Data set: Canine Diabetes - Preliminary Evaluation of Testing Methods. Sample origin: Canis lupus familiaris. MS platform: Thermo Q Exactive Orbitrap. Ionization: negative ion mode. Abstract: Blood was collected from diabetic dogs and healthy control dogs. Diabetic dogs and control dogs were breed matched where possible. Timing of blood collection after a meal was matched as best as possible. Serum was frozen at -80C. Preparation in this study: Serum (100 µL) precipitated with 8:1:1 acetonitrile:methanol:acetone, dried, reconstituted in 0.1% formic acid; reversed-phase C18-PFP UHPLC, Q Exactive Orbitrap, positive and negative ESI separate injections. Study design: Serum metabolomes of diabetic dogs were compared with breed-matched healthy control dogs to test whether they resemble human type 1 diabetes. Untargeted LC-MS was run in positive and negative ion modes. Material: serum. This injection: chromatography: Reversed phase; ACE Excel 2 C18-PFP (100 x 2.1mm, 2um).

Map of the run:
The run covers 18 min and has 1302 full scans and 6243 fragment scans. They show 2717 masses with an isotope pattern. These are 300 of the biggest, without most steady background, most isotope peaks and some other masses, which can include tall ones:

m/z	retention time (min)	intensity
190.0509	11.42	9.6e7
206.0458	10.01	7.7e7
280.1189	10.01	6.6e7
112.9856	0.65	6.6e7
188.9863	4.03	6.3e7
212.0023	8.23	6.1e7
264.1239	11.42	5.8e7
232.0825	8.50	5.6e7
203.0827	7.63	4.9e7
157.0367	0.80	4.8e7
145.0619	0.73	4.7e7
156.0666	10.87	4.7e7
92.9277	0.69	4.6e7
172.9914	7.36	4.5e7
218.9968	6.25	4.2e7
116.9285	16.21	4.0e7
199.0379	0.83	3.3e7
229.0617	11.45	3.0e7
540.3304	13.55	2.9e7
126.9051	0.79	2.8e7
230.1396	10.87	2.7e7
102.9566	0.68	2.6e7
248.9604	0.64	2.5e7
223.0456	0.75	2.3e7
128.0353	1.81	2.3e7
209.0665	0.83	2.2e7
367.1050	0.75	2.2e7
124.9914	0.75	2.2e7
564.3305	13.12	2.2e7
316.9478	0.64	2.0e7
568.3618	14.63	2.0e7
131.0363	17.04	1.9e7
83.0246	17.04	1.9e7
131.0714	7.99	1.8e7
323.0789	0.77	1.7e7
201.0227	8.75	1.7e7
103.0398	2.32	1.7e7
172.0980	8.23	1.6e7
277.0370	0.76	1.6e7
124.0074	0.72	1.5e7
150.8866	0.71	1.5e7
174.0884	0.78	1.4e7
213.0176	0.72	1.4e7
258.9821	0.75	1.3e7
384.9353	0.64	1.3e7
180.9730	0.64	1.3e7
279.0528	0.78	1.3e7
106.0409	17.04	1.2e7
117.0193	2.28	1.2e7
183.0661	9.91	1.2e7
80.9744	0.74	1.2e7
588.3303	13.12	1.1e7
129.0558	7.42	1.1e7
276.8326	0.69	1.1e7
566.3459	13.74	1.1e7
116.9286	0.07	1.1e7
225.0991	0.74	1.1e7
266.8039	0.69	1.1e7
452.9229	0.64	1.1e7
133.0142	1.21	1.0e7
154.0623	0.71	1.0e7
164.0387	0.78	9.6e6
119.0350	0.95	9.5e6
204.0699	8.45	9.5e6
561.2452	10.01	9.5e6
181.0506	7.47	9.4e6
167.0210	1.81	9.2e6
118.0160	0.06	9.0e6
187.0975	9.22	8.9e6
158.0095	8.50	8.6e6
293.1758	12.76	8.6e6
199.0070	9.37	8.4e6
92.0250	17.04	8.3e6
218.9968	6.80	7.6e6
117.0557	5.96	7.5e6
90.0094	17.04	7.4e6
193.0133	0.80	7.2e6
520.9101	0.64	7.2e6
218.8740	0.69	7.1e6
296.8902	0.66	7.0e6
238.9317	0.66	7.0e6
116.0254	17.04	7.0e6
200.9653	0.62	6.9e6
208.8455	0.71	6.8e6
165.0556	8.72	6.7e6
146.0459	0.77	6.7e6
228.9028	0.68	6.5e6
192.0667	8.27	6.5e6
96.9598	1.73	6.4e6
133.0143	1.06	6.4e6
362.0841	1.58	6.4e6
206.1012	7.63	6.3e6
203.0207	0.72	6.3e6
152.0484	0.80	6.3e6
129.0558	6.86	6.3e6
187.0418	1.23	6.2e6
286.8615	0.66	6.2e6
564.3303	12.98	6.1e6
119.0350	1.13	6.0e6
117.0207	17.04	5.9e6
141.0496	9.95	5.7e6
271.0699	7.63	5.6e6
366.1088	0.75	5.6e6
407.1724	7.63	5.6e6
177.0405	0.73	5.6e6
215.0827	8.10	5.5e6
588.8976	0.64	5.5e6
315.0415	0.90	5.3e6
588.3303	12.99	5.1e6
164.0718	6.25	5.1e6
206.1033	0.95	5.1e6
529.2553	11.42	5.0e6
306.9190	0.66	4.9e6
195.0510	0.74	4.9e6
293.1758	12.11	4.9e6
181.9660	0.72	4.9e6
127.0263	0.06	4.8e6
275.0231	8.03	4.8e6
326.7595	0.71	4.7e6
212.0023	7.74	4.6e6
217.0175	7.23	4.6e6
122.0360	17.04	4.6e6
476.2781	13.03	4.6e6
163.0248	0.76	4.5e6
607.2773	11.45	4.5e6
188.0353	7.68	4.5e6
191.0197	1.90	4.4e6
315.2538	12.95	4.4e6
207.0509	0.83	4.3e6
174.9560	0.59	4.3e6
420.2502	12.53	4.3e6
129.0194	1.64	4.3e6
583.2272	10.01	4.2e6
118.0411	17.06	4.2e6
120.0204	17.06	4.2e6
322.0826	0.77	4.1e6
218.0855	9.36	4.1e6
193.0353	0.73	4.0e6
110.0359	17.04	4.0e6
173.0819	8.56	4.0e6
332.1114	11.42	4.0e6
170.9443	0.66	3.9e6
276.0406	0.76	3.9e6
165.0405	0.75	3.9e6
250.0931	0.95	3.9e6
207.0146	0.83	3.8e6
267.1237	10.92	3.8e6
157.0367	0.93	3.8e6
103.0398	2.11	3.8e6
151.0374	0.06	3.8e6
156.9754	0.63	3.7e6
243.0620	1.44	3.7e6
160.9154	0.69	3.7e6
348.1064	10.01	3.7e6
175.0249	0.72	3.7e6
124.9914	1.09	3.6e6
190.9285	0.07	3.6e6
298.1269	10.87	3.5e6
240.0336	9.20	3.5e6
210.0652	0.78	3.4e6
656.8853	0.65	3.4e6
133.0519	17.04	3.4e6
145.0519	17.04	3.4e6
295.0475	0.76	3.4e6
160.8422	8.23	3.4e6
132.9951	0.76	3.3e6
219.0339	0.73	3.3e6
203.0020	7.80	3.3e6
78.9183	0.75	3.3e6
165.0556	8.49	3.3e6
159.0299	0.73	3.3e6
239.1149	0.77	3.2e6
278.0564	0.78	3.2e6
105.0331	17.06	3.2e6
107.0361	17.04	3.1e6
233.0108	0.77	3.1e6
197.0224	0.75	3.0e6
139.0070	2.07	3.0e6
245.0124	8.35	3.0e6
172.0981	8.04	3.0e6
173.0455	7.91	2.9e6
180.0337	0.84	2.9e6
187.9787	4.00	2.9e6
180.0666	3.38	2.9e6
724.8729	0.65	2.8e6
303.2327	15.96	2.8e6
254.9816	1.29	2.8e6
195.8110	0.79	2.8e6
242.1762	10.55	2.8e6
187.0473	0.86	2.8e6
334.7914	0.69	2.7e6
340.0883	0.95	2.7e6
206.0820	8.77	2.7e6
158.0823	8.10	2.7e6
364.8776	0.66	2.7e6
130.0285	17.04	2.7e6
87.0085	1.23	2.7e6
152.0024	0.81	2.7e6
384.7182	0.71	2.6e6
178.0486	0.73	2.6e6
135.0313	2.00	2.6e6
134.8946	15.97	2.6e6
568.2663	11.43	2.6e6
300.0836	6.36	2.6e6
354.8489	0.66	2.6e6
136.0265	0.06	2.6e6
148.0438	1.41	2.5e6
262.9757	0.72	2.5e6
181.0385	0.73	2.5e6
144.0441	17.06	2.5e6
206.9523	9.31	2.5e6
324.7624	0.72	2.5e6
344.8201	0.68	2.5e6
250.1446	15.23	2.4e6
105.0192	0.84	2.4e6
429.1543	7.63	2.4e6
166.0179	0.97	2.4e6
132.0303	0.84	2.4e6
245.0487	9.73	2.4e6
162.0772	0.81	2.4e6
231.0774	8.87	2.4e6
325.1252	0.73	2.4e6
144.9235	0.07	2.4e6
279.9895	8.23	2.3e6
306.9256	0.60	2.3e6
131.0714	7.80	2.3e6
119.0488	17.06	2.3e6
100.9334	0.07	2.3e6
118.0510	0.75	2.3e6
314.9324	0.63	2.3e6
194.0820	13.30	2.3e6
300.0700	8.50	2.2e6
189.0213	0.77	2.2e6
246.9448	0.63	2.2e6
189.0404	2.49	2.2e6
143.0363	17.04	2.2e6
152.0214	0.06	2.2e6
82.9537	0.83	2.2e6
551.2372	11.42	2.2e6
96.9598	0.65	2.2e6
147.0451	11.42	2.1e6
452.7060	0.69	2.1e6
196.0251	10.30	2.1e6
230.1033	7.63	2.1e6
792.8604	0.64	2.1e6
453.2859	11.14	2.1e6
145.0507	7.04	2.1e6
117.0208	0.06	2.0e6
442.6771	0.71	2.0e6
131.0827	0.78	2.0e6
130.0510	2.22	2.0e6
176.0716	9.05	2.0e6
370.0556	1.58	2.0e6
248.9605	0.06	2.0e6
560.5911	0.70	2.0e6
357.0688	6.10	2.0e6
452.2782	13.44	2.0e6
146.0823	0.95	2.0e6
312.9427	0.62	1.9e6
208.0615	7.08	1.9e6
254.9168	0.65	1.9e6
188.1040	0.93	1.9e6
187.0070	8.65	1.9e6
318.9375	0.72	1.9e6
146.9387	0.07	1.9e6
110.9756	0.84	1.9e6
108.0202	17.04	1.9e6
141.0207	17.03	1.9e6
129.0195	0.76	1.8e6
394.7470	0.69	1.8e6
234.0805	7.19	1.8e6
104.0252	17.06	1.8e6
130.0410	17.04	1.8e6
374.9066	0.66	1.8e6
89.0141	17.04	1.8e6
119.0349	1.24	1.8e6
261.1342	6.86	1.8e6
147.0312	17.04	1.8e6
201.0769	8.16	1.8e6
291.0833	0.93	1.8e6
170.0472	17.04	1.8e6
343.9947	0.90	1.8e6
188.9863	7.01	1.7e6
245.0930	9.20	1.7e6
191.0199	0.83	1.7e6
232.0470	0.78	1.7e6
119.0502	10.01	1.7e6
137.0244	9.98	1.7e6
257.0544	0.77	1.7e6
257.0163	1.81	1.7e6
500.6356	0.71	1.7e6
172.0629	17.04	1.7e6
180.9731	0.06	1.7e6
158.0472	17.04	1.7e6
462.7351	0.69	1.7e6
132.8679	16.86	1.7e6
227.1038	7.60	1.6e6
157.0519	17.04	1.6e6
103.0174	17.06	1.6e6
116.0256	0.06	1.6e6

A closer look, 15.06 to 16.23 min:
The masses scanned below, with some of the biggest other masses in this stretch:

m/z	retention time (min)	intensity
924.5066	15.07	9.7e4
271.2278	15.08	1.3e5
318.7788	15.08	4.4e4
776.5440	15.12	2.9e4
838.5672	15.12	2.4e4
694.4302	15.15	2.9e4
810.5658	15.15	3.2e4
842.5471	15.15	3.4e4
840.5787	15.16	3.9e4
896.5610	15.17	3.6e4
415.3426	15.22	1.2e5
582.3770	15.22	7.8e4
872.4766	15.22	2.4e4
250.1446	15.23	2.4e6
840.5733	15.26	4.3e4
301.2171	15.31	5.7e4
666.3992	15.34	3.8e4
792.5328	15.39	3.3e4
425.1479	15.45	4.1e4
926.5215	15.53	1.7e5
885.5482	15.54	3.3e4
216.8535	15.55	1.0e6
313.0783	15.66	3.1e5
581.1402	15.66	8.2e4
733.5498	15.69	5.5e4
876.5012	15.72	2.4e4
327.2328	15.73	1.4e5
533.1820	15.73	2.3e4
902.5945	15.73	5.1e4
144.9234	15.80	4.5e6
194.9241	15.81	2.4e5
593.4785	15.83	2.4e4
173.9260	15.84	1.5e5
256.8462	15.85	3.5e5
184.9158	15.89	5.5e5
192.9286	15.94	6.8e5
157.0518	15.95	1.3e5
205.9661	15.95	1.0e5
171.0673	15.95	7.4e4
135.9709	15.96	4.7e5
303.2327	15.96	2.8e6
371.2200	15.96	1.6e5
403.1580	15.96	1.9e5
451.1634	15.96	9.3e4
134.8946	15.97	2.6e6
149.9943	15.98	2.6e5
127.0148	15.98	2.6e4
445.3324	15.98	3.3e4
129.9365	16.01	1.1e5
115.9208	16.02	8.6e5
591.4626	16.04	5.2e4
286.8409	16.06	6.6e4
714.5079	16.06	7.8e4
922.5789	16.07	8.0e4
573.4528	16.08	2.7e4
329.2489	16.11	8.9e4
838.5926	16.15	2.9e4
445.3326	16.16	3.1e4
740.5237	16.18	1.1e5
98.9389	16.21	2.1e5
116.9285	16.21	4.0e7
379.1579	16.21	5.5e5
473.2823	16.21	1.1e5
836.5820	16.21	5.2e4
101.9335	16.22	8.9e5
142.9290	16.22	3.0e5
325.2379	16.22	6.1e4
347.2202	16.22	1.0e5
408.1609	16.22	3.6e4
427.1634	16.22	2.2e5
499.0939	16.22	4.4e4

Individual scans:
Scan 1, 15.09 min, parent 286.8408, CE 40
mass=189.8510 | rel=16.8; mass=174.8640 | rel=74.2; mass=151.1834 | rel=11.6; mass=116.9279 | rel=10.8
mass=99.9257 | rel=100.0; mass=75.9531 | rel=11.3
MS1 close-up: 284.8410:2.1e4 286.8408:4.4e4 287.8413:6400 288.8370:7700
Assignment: Reads as inorganic or metal-containing ion.

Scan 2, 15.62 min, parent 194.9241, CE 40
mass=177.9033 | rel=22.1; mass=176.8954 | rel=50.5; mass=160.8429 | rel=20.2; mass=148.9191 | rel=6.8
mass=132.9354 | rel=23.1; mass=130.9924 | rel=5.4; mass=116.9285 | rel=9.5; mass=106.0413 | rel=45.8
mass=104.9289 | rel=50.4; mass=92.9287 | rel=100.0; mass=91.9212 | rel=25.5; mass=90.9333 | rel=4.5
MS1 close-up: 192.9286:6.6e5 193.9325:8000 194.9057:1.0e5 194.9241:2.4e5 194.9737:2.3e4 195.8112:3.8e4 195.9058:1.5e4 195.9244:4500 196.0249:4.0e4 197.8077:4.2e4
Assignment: Reads as inorganic or metal-containing ion.

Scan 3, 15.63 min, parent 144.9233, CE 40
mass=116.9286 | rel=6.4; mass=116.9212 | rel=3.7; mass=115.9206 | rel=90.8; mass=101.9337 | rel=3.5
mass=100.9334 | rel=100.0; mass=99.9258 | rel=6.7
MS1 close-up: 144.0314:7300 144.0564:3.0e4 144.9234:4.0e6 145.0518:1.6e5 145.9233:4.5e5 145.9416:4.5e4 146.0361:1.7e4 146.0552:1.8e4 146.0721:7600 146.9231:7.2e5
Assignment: Reads as inorganic or metal-containing ion.

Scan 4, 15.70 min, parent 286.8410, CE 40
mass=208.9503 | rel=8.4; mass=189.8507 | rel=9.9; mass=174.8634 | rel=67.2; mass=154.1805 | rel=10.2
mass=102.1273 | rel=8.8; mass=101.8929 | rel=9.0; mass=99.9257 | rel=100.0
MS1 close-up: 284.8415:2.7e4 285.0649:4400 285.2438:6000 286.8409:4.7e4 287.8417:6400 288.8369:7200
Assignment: Reads as inorganic or metal-containing ion.

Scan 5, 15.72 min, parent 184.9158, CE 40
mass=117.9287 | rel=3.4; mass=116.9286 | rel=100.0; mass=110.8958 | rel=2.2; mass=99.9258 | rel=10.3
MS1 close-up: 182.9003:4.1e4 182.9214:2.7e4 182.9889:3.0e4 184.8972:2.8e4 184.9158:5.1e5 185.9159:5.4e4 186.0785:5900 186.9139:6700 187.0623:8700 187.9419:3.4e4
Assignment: Reads as inorganic or metal-containing ion.

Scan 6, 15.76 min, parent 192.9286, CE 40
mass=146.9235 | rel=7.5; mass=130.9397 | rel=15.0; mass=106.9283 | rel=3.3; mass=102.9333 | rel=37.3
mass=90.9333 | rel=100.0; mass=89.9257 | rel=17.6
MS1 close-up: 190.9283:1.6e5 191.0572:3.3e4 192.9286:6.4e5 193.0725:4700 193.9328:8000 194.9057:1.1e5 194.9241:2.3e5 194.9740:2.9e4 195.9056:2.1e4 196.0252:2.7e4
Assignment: Reads as inorganic or metal-containing ion.

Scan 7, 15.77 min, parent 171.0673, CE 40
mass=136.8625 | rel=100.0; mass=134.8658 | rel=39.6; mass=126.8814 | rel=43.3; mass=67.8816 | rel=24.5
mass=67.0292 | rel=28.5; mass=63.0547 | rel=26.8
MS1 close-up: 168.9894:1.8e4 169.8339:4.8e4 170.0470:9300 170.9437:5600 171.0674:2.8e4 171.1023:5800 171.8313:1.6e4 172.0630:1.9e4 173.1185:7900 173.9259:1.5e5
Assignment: Reads as inorganic or metal-containing ion. A better scan would help confirm this. The spectrum may be mixed.

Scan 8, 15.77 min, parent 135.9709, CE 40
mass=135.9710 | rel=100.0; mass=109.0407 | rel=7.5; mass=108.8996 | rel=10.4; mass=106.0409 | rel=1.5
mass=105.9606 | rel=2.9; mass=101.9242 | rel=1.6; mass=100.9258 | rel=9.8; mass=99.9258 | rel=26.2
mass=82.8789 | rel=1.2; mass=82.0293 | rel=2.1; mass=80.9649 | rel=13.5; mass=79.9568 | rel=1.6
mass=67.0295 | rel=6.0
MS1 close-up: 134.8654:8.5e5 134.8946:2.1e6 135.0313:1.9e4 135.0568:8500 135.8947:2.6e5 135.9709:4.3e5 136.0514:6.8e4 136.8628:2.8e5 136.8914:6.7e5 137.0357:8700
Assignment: Likely formula C2H3NO4S ([M-H]-, ion C2H2NO4S-).

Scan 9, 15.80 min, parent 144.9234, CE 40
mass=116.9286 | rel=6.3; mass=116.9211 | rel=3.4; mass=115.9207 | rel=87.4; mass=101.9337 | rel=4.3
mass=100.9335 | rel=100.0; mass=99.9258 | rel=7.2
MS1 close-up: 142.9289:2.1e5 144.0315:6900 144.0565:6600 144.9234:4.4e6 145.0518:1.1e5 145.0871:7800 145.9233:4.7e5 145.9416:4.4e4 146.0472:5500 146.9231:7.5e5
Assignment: Reads as inorganic or metal-containing ion.

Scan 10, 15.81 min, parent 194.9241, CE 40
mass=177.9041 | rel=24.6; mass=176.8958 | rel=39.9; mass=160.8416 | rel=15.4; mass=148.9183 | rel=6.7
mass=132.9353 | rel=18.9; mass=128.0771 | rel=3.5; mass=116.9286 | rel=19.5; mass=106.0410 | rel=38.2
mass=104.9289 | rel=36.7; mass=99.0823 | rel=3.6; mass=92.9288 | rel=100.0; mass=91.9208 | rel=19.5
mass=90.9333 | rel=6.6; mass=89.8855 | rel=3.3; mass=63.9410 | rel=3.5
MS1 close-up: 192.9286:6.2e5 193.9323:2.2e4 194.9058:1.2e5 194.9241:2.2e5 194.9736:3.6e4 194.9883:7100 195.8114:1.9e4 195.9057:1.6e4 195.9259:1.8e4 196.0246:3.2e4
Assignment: Reads as inorganic or metal-containing ion.

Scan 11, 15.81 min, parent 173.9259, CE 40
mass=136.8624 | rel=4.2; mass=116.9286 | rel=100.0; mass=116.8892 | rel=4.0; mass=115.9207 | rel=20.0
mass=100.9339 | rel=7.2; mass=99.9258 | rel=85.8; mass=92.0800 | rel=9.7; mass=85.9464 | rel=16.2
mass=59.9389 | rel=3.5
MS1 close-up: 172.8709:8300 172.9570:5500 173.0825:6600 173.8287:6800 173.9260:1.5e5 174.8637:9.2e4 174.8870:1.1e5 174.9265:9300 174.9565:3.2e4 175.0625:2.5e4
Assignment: Reads as inorganic or metal-containing ion.

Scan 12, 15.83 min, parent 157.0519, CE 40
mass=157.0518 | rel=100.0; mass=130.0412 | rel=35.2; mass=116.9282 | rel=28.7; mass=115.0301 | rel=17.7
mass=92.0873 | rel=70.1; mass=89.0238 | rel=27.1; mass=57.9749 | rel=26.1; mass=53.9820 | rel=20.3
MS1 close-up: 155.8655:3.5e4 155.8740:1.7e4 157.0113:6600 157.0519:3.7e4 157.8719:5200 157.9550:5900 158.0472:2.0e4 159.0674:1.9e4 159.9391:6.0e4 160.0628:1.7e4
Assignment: Ion formula probably C8H5N4-. Much of the strong signal is not assigned to this ion.

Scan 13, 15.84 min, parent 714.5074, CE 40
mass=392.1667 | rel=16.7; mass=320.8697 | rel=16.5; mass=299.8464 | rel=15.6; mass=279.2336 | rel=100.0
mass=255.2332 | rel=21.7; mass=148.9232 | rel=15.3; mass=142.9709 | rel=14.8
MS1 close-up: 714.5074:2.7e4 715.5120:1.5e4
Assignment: Likely the lipid PE 34:2 (C39H74NO8P, [M-H]-).
Fragment ions: 255.2332 C16H31O2-; 279.2336 C18H31O2-

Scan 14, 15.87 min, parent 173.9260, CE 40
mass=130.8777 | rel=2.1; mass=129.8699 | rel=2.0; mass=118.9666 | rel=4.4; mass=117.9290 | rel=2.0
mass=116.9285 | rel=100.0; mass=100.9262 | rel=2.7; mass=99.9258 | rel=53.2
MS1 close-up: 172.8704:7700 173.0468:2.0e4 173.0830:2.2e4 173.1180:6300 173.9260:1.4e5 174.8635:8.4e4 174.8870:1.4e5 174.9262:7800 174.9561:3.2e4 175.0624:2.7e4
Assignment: Reads as inorganic or metal-containing ion.

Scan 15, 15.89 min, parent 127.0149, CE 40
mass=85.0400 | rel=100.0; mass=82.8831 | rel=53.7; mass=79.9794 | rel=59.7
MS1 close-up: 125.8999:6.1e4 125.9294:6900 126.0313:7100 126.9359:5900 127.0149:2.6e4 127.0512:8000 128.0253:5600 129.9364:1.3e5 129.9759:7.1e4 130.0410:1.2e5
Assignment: Ion formula probably C4H3N2O3-. Much of the strong signal is not assigned to this ion.

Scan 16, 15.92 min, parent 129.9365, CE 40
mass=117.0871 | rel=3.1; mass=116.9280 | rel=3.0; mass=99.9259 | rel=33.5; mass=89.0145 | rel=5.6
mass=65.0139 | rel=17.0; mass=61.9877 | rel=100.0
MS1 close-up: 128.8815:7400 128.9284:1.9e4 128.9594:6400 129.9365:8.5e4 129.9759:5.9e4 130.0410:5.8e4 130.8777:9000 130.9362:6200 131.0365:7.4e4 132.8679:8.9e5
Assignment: Reads as inorganic or metal-containing ion. The spectrum may be mixed.

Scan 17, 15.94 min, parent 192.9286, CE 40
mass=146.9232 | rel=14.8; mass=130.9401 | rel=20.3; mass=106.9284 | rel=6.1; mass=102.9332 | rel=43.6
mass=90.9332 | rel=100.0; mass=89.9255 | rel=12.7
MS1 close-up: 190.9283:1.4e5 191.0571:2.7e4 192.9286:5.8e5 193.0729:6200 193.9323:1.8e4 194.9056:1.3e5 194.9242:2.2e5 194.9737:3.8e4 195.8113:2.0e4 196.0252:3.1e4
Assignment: Reads as inorganic or metal-containing ion.

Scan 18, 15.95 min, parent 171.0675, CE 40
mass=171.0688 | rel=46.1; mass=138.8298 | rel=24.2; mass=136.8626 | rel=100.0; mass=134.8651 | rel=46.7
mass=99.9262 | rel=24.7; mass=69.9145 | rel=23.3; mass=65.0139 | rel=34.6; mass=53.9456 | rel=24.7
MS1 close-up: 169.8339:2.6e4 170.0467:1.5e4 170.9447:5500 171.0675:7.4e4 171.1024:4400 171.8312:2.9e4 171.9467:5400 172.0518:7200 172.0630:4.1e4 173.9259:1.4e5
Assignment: Reads as inorganic or metal-containing ion. A better scan would help confirm this.

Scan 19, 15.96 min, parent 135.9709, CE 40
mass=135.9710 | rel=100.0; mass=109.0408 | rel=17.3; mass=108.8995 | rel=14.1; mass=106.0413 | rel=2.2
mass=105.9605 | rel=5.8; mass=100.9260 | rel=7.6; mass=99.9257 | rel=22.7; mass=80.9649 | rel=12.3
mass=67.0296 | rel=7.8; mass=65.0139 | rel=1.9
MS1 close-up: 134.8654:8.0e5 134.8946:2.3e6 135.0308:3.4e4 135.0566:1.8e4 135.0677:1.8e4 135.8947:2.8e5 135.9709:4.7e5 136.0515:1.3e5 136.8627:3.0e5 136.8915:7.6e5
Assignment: Likely formula C2H3NO4S ([M-H]-, ion C2H2NO4S-).

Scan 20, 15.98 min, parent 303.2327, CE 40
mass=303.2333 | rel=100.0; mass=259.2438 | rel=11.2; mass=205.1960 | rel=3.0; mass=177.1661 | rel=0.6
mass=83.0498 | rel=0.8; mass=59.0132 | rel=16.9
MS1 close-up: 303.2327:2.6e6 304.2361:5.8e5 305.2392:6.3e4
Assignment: Composition C20H31O2-; not identified further. Class: Fatty Acyls. May be an in-source fragment.
Fragment ions: 59.0132 C2H3O2-; 83.0498 C5H7O-; 205.1960 C15H25- (loss of C5H6O2); 259.2438 C19H31- (loss of CO2); 303.2333 C20H31O2- (precursor)

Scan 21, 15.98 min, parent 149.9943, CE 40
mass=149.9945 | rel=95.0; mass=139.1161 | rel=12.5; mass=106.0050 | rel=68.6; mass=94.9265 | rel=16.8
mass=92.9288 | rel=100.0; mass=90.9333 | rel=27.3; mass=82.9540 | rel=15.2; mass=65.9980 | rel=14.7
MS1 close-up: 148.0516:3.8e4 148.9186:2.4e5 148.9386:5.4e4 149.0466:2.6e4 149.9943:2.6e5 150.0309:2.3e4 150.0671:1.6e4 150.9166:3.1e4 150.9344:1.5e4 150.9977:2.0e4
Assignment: Reads as inorganic or metal-containing ion.

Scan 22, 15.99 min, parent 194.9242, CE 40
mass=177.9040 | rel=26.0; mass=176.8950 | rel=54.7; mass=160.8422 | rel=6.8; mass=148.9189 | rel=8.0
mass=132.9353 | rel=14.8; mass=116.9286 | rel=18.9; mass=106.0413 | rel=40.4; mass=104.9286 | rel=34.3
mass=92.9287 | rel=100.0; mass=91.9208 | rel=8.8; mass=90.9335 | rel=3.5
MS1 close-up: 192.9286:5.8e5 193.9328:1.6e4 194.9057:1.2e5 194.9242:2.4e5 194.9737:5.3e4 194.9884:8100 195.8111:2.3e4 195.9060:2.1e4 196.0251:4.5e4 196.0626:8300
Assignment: Reads as inorganic or metal-containing ion.

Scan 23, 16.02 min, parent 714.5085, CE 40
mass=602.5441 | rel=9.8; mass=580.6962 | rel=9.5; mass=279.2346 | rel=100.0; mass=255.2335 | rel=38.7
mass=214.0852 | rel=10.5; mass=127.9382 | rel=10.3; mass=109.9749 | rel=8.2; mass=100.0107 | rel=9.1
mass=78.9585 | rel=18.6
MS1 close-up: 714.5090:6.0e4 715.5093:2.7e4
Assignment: Composition C39H73NO8P-; not identified further.

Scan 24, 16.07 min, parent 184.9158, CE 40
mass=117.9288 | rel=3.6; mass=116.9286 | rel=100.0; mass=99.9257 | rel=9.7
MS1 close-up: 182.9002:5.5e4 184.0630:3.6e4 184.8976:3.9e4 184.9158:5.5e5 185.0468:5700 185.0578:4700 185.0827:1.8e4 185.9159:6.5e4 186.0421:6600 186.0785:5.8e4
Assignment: Reads as inorganic or metal-containing ion.

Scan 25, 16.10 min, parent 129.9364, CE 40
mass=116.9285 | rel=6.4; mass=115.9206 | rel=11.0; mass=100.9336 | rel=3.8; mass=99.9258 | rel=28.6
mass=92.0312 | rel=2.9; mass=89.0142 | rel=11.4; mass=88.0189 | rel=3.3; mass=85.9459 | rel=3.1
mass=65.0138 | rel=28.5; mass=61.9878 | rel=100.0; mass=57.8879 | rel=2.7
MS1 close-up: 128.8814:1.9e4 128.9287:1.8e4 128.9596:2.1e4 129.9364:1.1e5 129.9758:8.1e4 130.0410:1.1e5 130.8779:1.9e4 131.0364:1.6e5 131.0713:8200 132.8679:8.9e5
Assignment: Reads as inorganic or metal-containing ion. The spectrum may be mixed.

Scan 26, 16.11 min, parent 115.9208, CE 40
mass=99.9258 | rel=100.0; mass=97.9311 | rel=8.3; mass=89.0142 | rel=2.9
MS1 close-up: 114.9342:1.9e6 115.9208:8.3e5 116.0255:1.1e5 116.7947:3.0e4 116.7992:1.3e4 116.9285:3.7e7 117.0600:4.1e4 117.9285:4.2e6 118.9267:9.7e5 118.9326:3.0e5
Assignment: Reads as inorganic or metal-containing ion.

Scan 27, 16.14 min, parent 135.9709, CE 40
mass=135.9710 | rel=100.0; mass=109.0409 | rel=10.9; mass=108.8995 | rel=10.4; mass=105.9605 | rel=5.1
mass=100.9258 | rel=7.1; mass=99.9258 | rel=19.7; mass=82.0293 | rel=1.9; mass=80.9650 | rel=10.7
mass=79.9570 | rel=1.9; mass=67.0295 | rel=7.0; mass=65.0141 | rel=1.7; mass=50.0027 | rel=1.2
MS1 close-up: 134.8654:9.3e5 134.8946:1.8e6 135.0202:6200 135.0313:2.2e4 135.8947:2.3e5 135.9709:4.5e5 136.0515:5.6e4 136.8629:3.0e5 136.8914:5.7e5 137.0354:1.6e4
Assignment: Likely formula C2H3NO4S ([M-H]-, ion C2H2NO4S-).

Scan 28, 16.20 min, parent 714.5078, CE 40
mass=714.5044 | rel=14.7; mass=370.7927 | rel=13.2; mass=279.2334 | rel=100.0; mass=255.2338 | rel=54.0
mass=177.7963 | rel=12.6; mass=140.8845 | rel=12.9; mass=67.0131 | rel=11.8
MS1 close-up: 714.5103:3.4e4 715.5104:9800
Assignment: Likely the lipid PE 34:2 (C39H74NO8P, [M-H]-).
Fragment ions: 255.2338 C16H31O2-; 279.2334 C18H31O2-; 714.5044 C39H73NO8P- (precursor)

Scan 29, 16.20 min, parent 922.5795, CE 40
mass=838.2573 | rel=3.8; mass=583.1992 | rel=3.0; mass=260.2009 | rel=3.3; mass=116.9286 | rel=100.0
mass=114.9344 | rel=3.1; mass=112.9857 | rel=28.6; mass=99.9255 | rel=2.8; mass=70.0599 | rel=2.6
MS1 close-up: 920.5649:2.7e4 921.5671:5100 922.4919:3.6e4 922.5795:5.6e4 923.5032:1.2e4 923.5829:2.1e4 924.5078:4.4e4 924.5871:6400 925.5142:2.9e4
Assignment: Ion formula probably C48H86NNaO12P-. Another ion of the same compound would help confirm this. Much of the strong signal is not assigned to this ion.

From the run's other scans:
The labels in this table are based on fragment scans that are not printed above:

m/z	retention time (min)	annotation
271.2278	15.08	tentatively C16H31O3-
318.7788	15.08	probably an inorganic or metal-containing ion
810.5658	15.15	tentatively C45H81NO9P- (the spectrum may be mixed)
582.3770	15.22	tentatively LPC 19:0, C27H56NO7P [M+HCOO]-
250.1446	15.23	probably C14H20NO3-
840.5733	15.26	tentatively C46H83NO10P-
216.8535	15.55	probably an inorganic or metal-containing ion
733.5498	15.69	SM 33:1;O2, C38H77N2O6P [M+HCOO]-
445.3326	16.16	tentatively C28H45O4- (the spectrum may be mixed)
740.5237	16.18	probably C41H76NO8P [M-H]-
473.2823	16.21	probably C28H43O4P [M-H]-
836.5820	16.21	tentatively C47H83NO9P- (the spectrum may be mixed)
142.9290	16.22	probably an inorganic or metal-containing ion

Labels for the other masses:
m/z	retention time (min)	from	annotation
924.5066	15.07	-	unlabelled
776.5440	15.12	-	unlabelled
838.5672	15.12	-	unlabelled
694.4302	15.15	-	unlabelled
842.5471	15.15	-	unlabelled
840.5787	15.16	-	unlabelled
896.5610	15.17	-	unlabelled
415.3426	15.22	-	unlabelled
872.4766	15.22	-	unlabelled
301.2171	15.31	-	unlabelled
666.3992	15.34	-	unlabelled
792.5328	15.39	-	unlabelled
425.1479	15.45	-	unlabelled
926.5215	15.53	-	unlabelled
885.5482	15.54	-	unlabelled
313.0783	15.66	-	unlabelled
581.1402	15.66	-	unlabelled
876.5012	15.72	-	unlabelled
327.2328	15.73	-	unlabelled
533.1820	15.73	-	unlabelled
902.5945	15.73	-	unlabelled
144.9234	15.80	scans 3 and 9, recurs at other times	probably an inorganic or metal-containing ion (perhaps background, or a peak's tail)
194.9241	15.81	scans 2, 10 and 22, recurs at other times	probably an inorganic or metal-containing ion (perhaps background, or a peak's tail)
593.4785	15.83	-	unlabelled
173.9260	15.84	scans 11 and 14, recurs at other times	probably an inorganic or metal-containing ion (perhaps background, or a peak's tail)
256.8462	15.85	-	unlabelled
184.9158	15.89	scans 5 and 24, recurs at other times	probably an inorganic or metal-containing ion (perhaps background, or a peak's tail)
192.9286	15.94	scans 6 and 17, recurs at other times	probably an inorganic or metal-containing ion (perhaps background, or a peak's tail)
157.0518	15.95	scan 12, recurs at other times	tentatively C8H5N4- (the spectrum may be mixed) (perhaps background, or a peak's tail)
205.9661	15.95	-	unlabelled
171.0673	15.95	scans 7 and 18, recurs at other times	probably an inorganic or metal-containing ion (perhaps background, or a peak's tail)
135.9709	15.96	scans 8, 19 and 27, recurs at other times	probably C2H3NO4S [M-H]- (perhaps background, or a peak's tail)
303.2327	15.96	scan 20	C20H31O2-
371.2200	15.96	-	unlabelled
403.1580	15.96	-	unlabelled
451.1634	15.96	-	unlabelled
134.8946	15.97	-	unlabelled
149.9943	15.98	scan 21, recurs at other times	probably an inorganic or metal-containing ion (perhaps background, or a peak's tail)
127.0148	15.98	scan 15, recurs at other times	tentatively C4H3N2O3- (the spectrum may be mixed) (perhaps background, or a peak's tail)
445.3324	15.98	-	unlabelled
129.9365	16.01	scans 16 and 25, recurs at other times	probably an inorganic or metal-containing ion (perhaps background, or a peak's tail)
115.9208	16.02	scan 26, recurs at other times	probably an inorganic or metal-containing ion (perhaps background, or a peak's tail)
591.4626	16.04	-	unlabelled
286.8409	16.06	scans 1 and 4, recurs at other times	probably an inorganic or metal-containing ion (perhaps background, or a peak's tail)
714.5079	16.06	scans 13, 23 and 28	likely PE 34:2, C39H74NO8P [M-H]-
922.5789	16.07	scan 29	tentatively C48H86NNaO12P- (the spectrum may be mixed)
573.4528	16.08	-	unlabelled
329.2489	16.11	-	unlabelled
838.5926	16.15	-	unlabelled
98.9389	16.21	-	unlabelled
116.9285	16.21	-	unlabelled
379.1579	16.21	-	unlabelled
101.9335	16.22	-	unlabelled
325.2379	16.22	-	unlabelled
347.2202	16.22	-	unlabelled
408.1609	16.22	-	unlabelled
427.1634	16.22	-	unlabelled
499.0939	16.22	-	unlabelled